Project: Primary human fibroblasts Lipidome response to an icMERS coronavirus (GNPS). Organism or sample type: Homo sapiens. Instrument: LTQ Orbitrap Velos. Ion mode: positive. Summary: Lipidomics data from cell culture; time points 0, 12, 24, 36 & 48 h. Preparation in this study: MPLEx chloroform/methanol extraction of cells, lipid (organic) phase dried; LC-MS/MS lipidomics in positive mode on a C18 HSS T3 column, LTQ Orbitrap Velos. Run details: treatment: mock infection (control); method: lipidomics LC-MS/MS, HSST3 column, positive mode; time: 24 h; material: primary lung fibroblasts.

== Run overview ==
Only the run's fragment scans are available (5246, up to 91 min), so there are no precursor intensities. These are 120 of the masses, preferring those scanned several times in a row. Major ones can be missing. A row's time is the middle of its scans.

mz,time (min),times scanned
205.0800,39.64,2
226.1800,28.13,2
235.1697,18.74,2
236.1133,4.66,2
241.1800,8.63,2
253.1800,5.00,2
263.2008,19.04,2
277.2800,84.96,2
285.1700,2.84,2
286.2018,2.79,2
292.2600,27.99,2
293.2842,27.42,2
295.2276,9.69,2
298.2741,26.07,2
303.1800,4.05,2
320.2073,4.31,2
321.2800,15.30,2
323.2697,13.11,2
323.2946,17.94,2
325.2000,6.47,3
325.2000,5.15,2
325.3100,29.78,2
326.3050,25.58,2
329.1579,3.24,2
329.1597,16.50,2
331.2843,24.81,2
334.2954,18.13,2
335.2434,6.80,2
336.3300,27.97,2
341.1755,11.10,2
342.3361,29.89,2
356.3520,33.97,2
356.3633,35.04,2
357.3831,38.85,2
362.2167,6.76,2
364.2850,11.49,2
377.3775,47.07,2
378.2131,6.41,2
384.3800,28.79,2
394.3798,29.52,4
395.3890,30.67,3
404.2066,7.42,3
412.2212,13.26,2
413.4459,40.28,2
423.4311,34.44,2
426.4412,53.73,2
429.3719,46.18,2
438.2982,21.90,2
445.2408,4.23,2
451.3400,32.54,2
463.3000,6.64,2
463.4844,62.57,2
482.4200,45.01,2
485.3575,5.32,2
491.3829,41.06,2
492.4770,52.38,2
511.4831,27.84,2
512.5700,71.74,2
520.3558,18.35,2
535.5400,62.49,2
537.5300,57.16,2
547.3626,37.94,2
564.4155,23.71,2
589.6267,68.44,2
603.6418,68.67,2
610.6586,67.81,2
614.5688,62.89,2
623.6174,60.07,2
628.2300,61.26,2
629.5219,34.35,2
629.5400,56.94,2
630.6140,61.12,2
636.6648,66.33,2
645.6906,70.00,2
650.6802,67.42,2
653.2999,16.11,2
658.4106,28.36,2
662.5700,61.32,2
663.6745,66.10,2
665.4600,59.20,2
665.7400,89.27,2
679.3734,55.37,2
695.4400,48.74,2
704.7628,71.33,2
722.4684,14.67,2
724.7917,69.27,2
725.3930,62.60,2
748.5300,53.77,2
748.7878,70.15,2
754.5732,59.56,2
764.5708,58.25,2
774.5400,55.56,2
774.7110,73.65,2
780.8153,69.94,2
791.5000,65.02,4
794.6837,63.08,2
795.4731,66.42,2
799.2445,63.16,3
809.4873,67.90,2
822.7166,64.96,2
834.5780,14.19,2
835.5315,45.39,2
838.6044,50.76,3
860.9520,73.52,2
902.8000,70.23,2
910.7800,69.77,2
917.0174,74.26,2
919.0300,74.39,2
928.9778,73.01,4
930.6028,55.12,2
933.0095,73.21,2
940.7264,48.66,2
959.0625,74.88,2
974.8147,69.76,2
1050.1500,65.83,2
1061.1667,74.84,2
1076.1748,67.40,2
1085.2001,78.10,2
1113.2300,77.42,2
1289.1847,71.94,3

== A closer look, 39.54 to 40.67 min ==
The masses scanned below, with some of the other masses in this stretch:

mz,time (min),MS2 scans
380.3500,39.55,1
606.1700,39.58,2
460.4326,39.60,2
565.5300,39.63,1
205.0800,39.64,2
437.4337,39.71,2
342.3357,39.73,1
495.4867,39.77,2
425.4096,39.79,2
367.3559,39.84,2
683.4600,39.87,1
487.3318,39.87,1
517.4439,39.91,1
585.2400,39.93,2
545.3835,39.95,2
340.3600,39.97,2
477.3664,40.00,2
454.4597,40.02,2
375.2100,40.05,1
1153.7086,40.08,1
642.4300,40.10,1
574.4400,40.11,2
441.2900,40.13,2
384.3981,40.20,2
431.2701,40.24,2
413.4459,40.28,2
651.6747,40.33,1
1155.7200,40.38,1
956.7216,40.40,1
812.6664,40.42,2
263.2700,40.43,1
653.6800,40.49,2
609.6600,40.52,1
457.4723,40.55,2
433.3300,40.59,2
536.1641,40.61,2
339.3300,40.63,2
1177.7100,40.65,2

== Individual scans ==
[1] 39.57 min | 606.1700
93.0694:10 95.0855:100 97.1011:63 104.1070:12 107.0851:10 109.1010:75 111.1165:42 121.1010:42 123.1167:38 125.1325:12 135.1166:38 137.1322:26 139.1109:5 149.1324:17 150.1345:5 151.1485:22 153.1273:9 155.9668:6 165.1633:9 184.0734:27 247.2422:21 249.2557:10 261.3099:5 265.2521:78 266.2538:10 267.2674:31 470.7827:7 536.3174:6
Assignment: By mass alone: 151.1485 C11H19+, 149.1324 C11H17+, 137.1322 C10H17+, 135.1166 C10H15+, 125.1325 C9H17+, 123.1167 C9H15+, 121.1010 C9H13+, 111.1165 C8H15+, 109.1010 C8H13+, 104.1070 C5H14NO+, 97.1011 C7H13+, 95.0855 C7H11+. Ranked ion formulas (unconfirmed): C21H38NO15P2+ 0.09.

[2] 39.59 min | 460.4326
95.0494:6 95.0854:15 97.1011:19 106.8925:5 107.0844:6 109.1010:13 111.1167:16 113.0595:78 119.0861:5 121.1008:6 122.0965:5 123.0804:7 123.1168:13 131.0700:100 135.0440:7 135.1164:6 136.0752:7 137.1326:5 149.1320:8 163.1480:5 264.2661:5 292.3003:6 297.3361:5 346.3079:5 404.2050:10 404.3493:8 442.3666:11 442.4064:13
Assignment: By mass alone: 163.1480 C12H19+, 123.1168 C9H15+, 122.0965 C8H12N+, 111.1167 C8H15+, 109.1010 C8H13+, 97.1011 C7H13+, 95.0854 C7H11+. Ranked ion formulas (unconfirmed): C27H58NO4+ 0.24.

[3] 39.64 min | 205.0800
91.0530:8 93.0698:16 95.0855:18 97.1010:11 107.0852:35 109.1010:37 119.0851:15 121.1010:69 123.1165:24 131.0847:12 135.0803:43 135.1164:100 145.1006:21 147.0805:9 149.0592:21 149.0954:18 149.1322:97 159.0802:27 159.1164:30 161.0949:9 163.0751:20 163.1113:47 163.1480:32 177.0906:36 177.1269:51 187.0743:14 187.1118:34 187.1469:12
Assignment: By mass alone: 93.0698 C7H9+.

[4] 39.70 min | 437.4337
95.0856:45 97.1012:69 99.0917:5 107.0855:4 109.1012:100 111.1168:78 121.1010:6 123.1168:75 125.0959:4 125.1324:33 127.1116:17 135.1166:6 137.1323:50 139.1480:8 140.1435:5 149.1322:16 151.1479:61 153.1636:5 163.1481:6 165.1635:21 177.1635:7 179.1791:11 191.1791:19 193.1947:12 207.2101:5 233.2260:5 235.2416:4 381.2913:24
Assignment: Ion C29H57O2+, likely [M+H]+ of C29H56O2; structure open.
Peak formulas, by exact mass:
  95.0856 C7H11+
  97.1012 C7H13+
  109.1012 C8H13+
  111.1168 C8H15+
  121.1010 C9H13+
  123.1168 C9H15+
  125.1324 C9H17+
  127.1116 C8H15O+
  135.1166 C10H15+
  137.1323 C10H17+
  139.1480 C10H19+
  149.1322 C11H17+
  151.1479 C11H19+
  153.1636 C11H21+
  163.1481 C12H19+
  165.1635 C12H21+
  177.1635 C13H21+
  179.1791 C13H23+
  191.1791 C14H23+
  193.1947 C14H25+
  207.2101 C15H27+
  233.2260 C17H29+

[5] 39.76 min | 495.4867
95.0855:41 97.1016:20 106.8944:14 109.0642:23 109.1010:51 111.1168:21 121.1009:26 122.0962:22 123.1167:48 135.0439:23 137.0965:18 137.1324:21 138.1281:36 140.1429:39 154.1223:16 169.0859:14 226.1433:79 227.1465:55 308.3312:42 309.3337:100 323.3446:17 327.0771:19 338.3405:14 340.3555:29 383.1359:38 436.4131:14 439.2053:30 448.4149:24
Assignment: Neutral losses: C3H9N to 436.4131. By mass alone: 140.1429 C9H18N+, 138.1281 C9H16N+, 137.1324 C10H17+, 123.1167 C9H15+, 122.0962 C8H12N+, 121.1009 C9H13+, 111.1168 C8H15+, 109.1010 C8H13+, 97.1016 C7H13+, 95.0855 C7H11+.

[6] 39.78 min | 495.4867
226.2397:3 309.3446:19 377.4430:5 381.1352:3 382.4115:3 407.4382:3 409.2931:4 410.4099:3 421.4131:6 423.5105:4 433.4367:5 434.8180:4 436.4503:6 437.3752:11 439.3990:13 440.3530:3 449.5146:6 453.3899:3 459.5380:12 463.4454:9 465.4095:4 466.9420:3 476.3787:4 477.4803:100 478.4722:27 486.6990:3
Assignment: Ranked ion formulas (unconfirmed): C31H63N2O2+ 0.12.

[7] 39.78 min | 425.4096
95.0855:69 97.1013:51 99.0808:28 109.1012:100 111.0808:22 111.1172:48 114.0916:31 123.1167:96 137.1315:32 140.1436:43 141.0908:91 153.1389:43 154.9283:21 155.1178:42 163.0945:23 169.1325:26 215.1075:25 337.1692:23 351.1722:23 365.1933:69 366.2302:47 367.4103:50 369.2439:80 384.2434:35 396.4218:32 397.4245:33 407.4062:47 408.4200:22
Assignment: By mass alone: 153.1389 C9H17N2+, 140.1436 C9H18N+, 123.1167 C9H15+, 111.1172 C8H15+, 109.1012 C8H13+, 97.1013 C7H13+, 95.0855 C7H11+. Ranked ion formulas (unconfirmed): C26H53N2O2+ 0.16.

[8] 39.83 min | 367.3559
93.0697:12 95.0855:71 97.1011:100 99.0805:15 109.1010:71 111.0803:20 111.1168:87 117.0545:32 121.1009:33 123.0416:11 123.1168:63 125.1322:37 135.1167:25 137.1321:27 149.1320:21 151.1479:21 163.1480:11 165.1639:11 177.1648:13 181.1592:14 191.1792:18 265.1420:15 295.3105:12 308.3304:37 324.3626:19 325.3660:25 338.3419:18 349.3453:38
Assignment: Probably FA 24:1, C24H46O2, as [M+H]+.
Peak formulas, by exact mass:
  93.0697 C7H9+
  95.0855 C7H11+
  97.1011 C7H13+
  99.0805 C6H11O+
  109.1010 C8H13+
  111.0803 C7H11O+
  111.1168 C8H15+
  121.1009 C9H13+
  123.1168 C9H15+
  125.1322 C9H17+
  135.1167 C10H15+
  137.1321 C10H17+
  149.1320 C11H17+
  151.1479 C11H19+
  163.1480 C12H19+
  165.1639 C12H21+
  177.1648 C13H21+
  181.1592 C12H21O+ (loss of C12H26O)
  191.1792 C14H23+
  349.3453 C24H45O+ (loss of H2O)

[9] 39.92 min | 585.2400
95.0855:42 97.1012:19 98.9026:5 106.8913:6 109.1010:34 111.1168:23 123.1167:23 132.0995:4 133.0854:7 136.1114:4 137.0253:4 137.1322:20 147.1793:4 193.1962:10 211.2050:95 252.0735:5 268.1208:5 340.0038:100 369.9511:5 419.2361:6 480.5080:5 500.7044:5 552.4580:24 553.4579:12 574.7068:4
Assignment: By mass alone: 123.1167 C9H15+, 111.1168 C8H15+, 109.1010 C8H13+, 97.1012 C7H13+, 95.0855 C7H11+.

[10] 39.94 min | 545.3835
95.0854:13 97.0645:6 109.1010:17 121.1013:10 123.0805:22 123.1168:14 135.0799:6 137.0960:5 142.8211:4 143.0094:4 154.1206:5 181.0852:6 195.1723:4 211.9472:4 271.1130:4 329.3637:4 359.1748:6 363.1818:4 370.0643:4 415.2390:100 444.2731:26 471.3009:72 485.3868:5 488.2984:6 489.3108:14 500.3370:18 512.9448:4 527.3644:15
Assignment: By mass alone: 123.1168 C9H15+, 121.1013 C9H13+, 109.1010 C8H13+, 95.0854 C7H11+.

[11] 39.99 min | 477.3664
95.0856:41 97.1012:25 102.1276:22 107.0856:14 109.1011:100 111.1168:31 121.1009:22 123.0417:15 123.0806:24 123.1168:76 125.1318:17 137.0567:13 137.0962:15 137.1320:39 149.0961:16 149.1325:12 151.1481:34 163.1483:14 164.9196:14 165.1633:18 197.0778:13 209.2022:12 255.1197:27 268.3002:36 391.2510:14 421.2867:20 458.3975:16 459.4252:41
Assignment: By mass alone: 163.1483 C12H19+, 151.1481 C11H19+, 149.1325 C11H17+, 125.1318 C9H17+, 123.1168 C9H15+, 111.1168 C8H15+, 109.1011 C8H13+, 107.0856 C8H11+, 102.1276 C6H16N+, 97.1012 C7H13+, 95.0856 C7H11+. Ranked ion formulas (unconfirmed): C28H49N2O4+ 0.18.

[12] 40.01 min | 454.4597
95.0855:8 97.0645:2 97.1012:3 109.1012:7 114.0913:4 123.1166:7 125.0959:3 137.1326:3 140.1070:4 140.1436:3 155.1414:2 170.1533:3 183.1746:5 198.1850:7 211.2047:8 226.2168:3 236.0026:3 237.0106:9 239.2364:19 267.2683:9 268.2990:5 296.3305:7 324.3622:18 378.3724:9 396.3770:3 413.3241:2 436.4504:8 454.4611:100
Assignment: Ion C29H60NO2+, likely [M+H]+ of C29H59NO2; structure open.
Peak formulas, by exact mass:
  95.0855 C7H11+
  97.0645 C6H9O+
  97.1012 C7H13+
  109.1012 C8H13+
  114.0913 C6H12NO+
  123.1166 C9H15+
  125.0959 C8H13O+
  137.1326 C10H17+
  140.1070 C8H14NO+
  140.1436 C9H18N+
  170.1533 C10H20NO+
  183.1746 C12H23O+
  198.1850 C12H24NO+
  211.2047 C14H27O+
  226.2168 C14H28NO+
  239.2364 C16H31O+
  267.2683 C18H35O+ (loss of C11H25NO)
  268.2990 C18H38N+ (loss of C11H22O2)
  296.3305 C20H42N+ (loss of C9H18O2)
  324.3622 C22H46N+ (loss of C7H14O2)
  436.4504 C29H58NO+ (loss of H2O)
  454.4611 C29H60NO2+ precursor

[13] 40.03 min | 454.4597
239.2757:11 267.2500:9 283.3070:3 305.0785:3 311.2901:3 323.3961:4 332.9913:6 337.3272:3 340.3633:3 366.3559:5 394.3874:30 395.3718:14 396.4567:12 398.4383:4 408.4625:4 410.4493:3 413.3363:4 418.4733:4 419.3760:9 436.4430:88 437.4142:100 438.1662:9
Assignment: Composition C29H60NO2+; not identified further. A better scan would help confirm this.

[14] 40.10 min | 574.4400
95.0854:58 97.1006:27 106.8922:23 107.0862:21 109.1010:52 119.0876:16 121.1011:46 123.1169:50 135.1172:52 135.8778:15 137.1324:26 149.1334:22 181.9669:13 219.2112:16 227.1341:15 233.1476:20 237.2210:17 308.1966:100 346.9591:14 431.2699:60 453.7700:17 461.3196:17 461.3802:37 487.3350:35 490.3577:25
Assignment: By mass alone: 149.1334 C11H17+, 137.1324 C10H17+, 135.1172 C10H15+, 123.1169 C9H15+, 121.1011 C9H13+, 109.1010 C8H13+, 107.0862 C8H11+, 97.1006 C7H13+, 95.0854 C7H11+.

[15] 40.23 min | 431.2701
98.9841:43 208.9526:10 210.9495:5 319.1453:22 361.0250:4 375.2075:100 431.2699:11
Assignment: Tentative composition C28H35N2O2+. A better scan would help confirm this.
Peak formulas, by exact mass:
  319.1453 C20H19N2O2+ (loss of C8H16)
  375.2075 C24H27N2O2+ (loss of C4H8)
  431.2699 C28H35N2O2+ precursor

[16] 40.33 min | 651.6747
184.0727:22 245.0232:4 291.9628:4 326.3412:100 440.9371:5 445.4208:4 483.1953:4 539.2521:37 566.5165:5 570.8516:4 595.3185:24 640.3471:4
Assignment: Tentative composition C42H87N2O2+.
Peak formulas, by exact mass:
  326.3412 C21H44NO+

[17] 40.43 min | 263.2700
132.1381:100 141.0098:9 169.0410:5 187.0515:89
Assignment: Tentative composition C14H35N2O2+. A better scan would help confirm this.
Peak formulas, by exact mass:
  132.1381 C7H18NO+ (loss of C7H17NO)

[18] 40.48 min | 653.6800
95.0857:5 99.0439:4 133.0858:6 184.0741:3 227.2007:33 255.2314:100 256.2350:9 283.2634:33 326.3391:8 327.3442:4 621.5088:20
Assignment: Ranked ion formulas (unconfirmed): C43H89O3+ 0.53. The first would be C43H88O3 as [M+H]+. Under C43H89O3+: assigned product ions: 283.2634 C18H35O2+, 255.2314 C16H31O2+, 227.2007 C14H27O2+, 95.0857 C7H11+.

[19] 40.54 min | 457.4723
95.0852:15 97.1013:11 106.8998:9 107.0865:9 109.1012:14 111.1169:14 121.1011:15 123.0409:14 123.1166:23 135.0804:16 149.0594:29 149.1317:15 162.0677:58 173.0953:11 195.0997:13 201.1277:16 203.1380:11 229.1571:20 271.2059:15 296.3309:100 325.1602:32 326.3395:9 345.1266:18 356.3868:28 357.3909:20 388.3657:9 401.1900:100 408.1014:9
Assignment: By mass alone: 123.1166 C9H15+, 121.1011 C9H13+, 111.1169 C8H15+, 109.1012 C8H13+, 107.0865 C8H11+, 97.1013 C7H13+.

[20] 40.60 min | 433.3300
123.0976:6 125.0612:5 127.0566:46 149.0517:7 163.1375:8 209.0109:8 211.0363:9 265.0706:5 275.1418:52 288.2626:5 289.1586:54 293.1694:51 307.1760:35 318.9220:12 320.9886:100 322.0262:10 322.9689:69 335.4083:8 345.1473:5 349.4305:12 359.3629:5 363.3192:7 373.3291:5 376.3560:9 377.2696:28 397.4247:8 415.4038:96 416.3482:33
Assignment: Tentative composition C27H45O4+. A better scan would help confirm this. Much of the strong signal is not assigned to this ion.

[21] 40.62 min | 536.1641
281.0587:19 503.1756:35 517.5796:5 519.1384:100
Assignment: Reads as siloxane background ion. A better scan would help confirm this.

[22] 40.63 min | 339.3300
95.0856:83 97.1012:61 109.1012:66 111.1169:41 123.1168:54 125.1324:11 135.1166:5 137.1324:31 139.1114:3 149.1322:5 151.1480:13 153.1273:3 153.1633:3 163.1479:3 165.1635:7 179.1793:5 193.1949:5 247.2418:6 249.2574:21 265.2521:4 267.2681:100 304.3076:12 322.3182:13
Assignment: By mass alone: 137.1324 C10H17+, 125.1324 C9H17+, 123.1168 C9H15+, 111.1169 C8H15+, 109.1012 C8H13+, 97.1012 C7H13+, 95.0856 C7H11+.

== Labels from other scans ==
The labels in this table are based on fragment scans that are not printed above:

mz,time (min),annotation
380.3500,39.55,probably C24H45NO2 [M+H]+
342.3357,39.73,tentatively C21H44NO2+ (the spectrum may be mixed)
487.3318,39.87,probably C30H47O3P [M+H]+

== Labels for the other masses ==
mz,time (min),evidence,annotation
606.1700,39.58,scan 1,unassigned
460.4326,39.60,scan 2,unassigned
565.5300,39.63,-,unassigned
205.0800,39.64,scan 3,unassigned
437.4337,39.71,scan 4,probably C29H56O2 [M+H]+
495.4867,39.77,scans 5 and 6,unassigned
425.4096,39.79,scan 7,unassigned
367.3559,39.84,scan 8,"likely FA 24:1, C24H46O2 [M+H]+"
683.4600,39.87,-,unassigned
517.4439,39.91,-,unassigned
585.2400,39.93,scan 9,unassigned
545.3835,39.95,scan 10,unassigned
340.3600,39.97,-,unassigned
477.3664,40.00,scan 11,unassigned
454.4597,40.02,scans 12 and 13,probably C29H59NO2 [M+H]+
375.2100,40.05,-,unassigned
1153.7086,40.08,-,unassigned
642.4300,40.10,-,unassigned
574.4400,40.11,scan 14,unassigned
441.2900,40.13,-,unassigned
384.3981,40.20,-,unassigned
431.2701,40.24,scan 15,tentatively C28H35N2O2+
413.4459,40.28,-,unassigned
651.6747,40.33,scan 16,tentatively C42H87N2O2+
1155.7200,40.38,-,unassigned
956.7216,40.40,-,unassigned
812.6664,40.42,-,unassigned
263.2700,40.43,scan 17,tentatively C14H35N2O2+
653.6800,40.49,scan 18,unassigned
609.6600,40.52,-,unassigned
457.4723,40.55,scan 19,unassigned
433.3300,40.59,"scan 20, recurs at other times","tentatively C27H45O4+ (the spectrum may be mixed) (perhaps background, or a peak's tail)"
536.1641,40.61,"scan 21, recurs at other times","probably a siloxane background ion (perhaps background, or a peak's tail)"
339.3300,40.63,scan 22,unassigned
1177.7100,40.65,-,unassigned